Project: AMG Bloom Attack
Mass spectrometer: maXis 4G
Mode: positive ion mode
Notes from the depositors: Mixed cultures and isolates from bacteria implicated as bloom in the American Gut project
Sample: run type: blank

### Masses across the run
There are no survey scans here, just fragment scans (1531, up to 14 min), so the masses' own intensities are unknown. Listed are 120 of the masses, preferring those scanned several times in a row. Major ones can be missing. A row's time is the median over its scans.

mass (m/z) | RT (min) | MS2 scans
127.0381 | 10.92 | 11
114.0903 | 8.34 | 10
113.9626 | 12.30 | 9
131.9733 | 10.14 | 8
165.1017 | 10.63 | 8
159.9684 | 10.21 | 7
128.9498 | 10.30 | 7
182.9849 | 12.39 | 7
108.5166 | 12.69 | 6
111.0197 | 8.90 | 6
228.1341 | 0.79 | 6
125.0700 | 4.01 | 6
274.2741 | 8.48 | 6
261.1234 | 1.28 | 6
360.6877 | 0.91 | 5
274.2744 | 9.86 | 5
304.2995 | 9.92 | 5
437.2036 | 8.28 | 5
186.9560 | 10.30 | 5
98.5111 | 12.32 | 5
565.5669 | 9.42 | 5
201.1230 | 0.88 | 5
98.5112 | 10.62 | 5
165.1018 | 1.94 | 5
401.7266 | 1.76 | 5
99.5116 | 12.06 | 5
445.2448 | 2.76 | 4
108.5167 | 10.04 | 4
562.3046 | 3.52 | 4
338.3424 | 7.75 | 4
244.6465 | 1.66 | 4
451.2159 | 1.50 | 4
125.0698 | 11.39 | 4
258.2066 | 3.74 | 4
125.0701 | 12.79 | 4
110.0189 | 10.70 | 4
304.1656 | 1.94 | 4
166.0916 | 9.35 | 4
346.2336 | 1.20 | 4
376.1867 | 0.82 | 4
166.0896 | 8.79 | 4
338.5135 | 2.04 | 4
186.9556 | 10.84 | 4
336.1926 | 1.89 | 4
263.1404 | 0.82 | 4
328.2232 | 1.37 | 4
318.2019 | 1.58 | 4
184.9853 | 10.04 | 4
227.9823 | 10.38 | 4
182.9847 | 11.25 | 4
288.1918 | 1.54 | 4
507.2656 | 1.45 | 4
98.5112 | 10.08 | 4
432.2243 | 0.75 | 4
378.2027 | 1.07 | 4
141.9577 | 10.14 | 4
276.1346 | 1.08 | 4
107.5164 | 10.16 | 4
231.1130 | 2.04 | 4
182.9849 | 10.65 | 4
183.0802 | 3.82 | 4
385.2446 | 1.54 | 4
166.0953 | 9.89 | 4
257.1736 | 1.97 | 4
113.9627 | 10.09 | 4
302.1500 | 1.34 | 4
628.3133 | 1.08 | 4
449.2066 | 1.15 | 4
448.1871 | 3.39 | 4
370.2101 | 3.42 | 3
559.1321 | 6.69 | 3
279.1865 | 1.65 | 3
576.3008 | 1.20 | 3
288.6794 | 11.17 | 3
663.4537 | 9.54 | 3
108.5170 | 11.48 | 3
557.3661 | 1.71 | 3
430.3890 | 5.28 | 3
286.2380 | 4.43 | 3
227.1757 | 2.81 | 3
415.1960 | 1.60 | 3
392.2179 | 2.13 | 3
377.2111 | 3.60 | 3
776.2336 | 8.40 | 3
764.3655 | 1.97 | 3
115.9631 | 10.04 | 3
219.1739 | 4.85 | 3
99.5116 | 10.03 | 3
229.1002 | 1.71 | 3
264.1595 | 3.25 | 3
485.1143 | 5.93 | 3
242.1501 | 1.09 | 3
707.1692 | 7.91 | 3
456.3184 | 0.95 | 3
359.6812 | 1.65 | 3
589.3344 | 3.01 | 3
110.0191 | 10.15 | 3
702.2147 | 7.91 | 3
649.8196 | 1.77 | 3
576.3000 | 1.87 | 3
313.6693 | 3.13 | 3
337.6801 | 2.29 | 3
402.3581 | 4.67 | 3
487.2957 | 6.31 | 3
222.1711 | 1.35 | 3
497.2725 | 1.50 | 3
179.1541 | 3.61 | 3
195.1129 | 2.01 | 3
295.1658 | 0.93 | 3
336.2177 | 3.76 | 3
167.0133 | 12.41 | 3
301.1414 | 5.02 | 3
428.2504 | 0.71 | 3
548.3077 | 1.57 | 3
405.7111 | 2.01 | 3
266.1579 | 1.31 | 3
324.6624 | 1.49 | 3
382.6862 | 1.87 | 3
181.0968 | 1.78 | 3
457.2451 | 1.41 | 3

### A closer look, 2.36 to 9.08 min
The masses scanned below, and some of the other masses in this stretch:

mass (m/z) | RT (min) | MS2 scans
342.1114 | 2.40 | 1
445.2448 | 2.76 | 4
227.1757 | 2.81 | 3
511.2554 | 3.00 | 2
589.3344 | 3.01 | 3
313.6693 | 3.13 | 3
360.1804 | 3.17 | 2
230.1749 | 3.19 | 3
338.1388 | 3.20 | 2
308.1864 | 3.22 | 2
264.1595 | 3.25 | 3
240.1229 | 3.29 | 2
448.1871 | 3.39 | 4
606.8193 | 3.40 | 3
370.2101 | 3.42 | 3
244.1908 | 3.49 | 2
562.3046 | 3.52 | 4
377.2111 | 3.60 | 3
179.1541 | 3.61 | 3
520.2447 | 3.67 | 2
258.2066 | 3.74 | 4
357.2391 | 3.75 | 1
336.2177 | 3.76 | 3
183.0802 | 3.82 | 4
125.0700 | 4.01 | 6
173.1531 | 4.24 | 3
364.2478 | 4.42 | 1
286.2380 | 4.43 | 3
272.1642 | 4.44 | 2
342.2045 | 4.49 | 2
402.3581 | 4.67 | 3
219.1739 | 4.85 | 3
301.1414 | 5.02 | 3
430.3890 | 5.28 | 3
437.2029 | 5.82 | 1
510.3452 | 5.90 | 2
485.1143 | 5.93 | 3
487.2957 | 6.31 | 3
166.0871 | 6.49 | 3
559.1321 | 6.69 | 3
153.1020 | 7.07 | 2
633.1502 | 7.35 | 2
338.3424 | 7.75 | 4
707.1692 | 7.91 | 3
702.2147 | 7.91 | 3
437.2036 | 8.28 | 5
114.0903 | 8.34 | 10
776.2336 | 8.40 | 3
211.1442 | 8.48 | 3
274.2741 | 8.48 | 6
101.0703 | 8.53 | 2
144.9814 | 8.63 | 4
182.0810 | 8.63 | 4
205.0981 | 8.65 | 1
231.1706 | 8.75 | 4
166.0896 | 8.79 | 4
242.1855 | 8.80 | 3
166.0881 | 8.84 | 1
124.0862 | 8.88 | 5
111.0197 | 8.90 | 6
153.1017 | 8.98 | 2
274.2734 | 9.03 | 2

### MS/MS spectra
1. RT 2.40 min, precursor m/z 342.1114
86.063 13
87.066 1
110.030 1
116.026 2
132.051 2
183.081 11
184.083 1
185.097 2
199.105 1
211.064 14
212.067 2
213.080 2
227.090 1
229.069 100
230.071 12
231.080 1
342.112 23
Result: Ranked ion formulas (unconfirmed): C14H20N3O5S+, score 0.20. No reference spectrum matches.

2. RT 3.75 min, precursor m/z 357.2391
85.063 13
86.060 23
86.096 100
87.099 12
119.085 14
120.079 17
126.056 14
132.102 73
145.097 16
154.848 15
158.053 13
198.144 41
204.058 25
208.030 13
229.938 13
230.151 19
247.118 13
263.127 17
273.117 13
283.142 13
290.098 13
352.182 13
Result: Small ions: 126.056 C6H8NO2+, 86.096 C5H12N+, 86.060 C4H8NO+. Often a marker: 86.096 (leucine or isoleucine immonium); isomers are possible. Formula: undetermined. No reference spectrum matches.

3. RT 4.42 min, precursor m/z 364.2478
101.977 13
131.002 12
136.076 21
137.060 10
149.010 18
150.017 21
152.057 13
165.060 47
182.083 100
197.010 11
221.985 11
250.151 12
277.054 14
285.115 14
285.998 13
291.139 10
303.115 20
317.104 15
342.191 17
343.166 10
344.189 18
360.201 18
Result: Tentative composition C21H34NO4+. This scan alone may not settle the call. Some main peaks are unassigned, so the spectrum may be mixed.

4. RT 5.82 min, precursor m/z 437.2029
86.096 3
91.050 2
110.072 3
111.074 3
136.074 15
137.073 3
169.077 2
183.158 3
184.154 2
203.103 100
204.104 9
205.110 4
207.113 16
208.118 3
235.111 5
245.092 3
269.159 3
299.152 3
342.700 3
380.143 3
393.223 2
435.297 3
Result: Likely formula C20H28N4O7 ([M+H]+, ion C20H29N4O7+).
Chance of each structure for C20H28N4O7 [M+H]+: CC(N)C(=O)NC(Cc1ccc(O)cc1)C(=O)N1CCCC1C(=O)NC(CO)C(=O)O (in silico): 21%; none of these: 79%
Peaks: 136.074 C8H10NO+; 203.103 C8H15N2O4+; 207.113 C11H15N2O2+; 235.111 C17H15O+

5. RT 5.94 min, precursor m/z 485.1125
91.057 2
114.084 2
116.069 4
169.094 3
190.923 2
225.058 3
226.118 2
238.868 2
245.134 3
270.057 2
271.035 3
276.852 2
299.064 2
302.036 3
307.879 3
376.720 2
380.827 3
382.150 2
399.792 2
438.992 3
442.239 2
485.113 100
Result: Ion formula C23H21F3N2NaO3S+; adduct and structure open. Another ion of the same compound would help confirm this.
Peaks: 91.057 C4H11S+; 116.069 C5H10NO2+; 485.113 precursor

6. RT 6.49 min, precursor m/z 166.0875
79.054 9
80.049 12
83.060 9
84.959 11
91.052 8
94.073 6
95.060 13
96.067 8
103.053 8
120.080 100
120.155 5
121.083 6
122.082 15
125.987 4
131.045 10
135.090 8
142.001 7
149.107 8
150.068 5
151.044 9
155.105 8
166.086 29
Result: Likely formula C9H11NO2 ([M+H]+, ion C9H12NO2+).
Chance of each structure: Cinnamic acid, O=C(O)C=Cc1ccccc1 as [M+NH4]+: 13%; Phenylalanine, NC(Cc1ccccc1)C(=O)O as [M+H]+: 5%; none of these: 82%
Peaks: 79.054 C6H7+ loss of C3H5NO2; 80.049 C5H6N+ loss of C4H6O2; 91.052 C7H7+ loss of C2H5NO2; 103.053 C8H7+ loss of CH5NO2; 120.080 C8H10N+ loss of CH2O2; 166.086 precursor

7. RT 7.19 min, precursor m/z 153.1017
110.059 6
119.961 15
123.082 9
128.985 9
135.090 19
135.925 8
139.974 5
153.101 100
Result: Tentative composition C8H13N2O+.

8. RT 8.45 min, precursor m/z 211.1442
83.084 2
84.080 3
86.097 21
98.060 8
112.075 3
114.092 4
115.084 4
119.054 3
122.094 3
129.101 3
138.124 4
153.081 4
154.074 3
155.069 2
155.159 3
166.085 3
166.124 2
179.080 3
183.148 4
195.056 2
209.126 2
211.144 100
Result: Ion formula C11H19N2O2+; adduct and structure open. Class: Carboxylic acids and derivatives.
Chance of each structure for C11H18N2O2 [M+H]+: Cyclo(proline-leucine), CC(C)CC1NC(=O)C2CCCN2C1=O: 12%; CCCCC1NC(=O)C2CCCN2C1=O: 4%; none of these: 84%
Peaks: 83.084 C6H11+; 84.080 C5H10N+; 86.097 C5H12N+; 98.060 C5H8NO+; 112.075 C6H10NO+ loss of C5H9NO; 114.092 C6H12NO+ loss of C5H7NO; 129.101 C6H13N2O+ loss of C5H6O; 166.085 C9H12NO2+ loss of C2H7N; 183.148 C10H19N2O+ loss of CO; 211.144 precursor

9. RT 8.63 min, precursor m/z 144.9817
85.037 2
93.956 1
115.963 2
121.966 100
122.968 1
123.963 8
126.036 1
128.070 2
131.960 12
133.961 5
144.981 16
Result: Likely inorganic or metal-containing ion.

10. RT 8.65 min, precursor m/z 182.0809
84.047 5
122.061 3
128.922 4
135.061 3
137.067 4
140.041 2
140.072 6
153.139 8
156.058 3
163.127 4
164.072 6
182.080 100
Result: Tentative composition C9H12NO3+.

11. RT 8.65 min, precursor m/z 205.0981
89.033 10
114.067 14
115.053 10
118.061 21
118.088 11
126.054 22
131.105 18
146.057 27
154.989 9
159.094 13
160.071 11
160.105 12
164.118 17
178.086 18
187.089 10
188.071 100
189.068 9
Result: Likely formula C11H12N2O2 ([M+H]+, ion C11H13N2O2+).
Chance of each structure for C11H12N2O2 [M+H]+: 2-(1H-indol-3-ylmethylamino)acetic acid, O=C(O)CNCc1c[nH]c2ccccc12: 13%; Tryptophan, NC(Cc1c[nH]c2ccccc12)C(=O)O: 6%; none of these: 81%
Peaks: 89.033 C2H5N2O2+; 115.053 C9H7+ loss of C2H6N2O2; 126.054 C6H8NO2+ loss of C5H5N; 178.086 C10H12NO2+ loss of HCN; 188.071 C11H10NO2+ loss of NH3

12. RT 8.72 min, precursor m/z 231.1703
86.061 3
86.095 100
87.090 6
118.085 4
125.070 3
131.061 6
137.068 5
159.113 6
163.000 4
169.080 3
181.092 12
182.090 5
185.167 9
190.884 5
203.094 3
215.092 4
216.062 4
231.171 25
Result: Likely formula C11H22N2O3 ([M+H]+, ion C11H23N2O3+). Class: Carboxylic acids and derivatives. This scan alone may not settle the call.
Chance of each structure for C11H22N2O3 [M+H]+: Leucylvaline, CC(C)CC(N)C(=O)NC(C(=O)O)C(C)C: 18%; H-Ile-Val-OH, CCC(C)C(N)C(=O)NC(C(=O)O)C(C)C: 4%; none of these: 78%
Peaks: 86.095 C5H12N+; 87.090 C4H11N2+; 159.113 C7H15N2O2+ loss of C4H8O; 231.171 precursor

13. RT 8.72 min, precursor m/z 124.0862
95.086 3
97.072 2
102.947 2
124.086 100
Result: Ion formula C6H10N3+; adduct and structure open. This scan alone may not settle the call.

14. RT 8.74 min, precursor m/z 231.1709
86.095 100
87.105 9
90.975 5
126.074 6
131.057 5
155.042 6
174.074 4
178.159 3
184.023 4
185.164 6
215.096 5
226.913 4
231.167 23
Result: Likely formula C11H22N2O3 ([M+H]+, ion C11H23N2O3+). Class: Carboxylic acids and derivatives.
Chance of each structure for C11H22N2O3 [M+H]+: Leucylvaline, CC(C)CC(N)C(=O)NC(C(=O)O)C(C)C: 11%; none of these: 89%
Peaks: 86.095 C5H12N+; 185.164 C10H21N2O+ loss of CH2O2; 231.167 precursor

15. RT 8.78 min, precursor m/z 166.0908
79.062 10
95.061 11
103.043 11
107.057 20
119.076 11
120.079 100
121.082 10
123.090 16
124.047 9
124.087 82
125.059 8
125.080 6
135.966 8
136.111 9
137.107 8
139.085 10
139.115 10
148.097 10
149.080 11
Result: Formula: undetermined. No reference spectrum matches.

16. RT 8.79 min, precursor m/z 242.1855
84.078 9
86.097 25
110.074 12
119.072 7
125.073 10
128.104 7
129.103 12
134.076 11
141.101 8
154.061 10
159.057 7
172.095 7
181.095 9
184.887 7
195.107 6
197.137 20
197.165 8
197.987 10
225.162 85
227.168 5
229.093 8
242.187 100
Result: Tentative composition C12H24N3O2+. This scan alone may not settle the call.

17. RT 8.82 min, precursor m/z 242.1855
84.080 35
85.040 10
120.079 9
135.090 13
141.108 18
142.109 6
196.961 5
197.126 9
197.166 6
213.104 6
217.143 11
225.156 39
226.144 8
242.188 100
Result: Losses from the precursor: NH3 to 225.156, C2H7N to 197.126. Small ions: 85.040 C3H5N2O+, 84.080 C5H10N+. Often a marker: 84.080 (lysine or pipecolate immonium); isomers are possible. Formula: undetermined. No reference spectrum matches.

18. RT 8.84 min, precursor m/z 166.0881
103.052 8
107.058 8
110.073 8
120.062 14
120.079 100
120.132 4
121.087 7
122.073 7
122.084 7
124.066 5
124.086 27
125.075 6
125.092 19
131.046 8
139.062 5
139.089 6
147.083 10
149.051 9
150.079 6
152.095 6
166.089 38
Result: Ranked ion formulas (unconfirmed): C9H12NO2+, score 0.26. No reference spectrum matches.

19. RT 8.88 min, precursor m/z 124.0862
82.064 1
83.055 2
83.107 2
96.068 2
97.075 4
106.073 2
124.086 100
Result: Tentative composition C6H10N3+.
Chance of each structure for C6H9N3 [M+H]+: 2,3,5,8-tetrahydroimidazo[1,2-a]pyrazine, C1=NCC2=NCCN2C1: 20%; 2,4,6-trimethyl-1,3,5-triazine, Cc1nc(C)nc(C)n1: 6%; 3,5-Dimethylpyrazin-2-amine, Cc1cnc(N)c(C)n1: 4%; none of these: 70%
Peaks: 82.064 C5H8N+ loss of CH2N2; 97.075 C5H9N2+ loss of HCN; 124.086 precursor

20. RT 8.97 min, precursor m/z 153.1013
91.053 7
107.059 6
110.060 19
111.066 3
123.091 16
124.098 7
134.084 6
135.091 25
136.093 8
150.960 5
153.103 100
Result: Likely formula C8H12N2O ([M+H]+, ion C8H13N2O+).
Peaks: 91.053 C7H7+ loss of CH6N2O; 107.059 C6H7N2+ loss of C2H6O; 110.060 C6H8NO+ loss of C2H5N; 123.091 C7H11N2+ loss of CH2O; 135.091 C8H11N2+ loss of H2O; 153.103 precursor

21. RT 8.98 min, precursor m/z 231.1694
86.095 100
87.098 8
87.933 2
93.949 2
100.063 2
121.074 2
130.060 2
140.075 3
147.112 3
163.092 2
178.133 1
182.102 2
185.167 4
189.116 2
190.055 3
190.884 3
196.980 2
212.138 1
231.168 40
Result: Likely formula C11H22N2O3 ([M+H]+, ion C11H23N2O3+). Class: Carboxylic acids and derivatives. This scan alone may not settle the call.
Peaks: 86.095 C5H12N+; 231.168 precursor

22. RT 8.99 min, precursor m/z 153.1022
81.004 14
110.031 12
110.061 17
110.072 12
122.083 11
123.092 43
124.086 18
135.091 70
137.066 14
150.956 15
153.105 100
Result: Losses from the precursor: H2O to 135.091, CH2O to 123.092. Ranked ion formulas (unconfirmed): C8H13N2O+, score 0.90. The first would be C8H12N2O as [M+H]+. Under C8H13N2O+: peaks explained: 135.091 C8H11N2+, 123.092 C7H11N2+. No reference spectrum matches.

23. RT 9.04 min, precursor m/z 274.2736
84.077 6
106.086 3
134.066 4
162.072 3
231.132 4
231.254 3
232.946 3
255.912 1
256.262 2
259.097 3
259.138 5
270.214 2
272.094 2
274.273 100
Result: Ion formula C16H36NO2+; adduct and structure open. This scan alone may not settle the call.

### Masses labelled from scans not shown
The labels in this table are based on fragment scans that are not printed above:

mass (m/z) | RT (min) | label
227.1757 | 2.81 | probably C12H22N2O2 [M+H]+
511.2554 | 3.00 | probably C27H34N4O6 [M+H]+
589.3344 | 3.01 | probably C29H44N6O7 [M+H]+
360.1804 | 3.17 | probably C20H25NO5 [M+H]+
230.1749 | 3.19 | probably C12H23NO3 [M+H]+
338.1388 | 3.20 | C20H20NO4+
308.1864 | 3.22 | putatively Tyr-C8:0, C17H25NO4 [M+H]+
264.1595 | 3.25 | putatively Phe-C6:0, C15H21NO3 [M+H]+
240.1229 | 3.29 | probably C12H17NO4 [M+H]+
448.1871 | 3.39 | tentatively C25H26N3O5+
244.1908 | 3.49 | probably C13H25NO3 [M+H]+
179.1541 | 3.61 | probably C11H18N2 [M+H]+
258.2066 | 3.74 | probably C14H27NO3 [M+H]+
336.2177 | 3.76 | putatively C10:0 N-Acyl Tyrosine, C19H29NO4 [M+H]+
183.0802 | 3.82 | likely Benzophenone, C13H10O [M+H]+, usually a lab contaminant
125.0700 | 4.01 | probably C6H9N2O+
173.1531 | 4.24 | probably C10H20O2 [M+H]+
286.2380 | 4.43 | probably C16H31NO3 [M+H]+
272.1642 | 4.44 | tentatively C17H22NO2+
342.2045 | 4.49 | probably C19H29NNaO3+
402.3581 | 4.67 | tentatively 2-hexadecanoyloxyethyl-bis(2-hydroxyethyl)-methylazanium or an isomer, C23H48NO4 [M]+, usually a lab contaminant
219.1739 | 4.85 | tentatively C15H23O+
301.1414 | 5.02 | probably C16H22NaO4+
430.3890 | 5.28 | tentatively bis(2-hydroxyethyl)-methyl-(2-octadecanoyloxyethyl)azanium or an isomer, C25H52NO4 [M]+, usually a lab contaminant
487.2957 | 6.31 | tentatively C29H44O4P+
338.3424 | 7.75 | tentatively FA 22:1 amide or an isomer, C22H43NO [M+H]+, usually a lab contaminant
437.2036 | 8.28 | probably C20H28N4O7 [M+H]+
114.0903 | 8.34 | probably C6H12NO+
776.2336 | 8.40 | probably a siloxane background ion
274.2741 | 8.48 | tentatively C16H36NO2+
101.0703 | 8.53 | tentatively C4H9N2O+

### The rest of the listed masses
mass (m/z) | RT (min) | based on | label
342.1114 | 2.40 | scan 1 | no label
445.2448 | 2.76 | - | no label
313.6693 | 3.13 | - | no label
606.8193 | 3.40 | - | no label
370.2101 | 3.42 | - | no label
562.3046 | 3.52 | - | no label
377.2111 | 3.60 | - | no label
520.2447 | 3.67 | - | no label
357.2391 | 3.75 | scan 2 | no label
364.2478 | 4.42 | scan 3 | tentatively C21H34NO4+ (the spectrum may be mixed)
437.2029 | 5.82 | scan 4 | probably C20H28N4O7 [M+H]+
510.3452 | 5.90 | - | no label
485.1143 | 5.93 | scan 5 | probably C23H21F3N2NaO3S+
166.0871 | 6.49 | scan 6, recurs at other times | probably C9H11NO2 [M+H]+ (perhaps background, or a peak's tail)
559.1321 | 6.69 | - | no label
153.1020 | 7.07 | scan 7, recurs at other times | tentatively C8H13N2O+ (perhaps background, or a peak's tail)
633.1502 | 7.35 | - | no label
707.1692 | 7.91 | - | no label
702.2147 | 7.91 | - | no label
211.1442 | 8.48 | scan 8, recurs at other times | C11H19N2O2+ (perhaps background, or a peak's tail)
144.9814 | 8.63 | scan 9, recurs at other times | probably an inorganic or metal-containing ion (perhaps background, or a peak's tail)
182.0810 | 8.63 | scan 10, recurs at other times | tentatively C9H12NO3+ (perhaps background, or a peak's tail)
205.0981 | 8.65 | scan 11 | probably C11H12N2O2 [M+H]+
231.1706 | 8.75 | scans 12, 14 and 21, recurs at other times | probably C11H22N2O3 [M+H]+ (perhaps background, or a peak's tail)
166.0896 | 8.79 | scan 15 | no label
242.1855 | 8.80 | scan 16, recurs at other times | tentatively C12H24N3O2+ (perhaps background, or a peak's tail)
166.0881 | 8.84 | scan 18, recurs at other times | no label (perhaps background, or a peak's tail)
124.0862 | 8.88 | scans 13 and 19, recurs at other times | probably C6H10N3+ (perhaps background, or a peak's tail)
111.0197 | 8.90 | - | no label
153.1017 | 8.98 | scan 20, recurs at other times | probably C8H12N2O [M+H]+ (perhaps background, or a peak's tail)
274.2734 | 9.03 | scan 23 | probably C16H36NO2+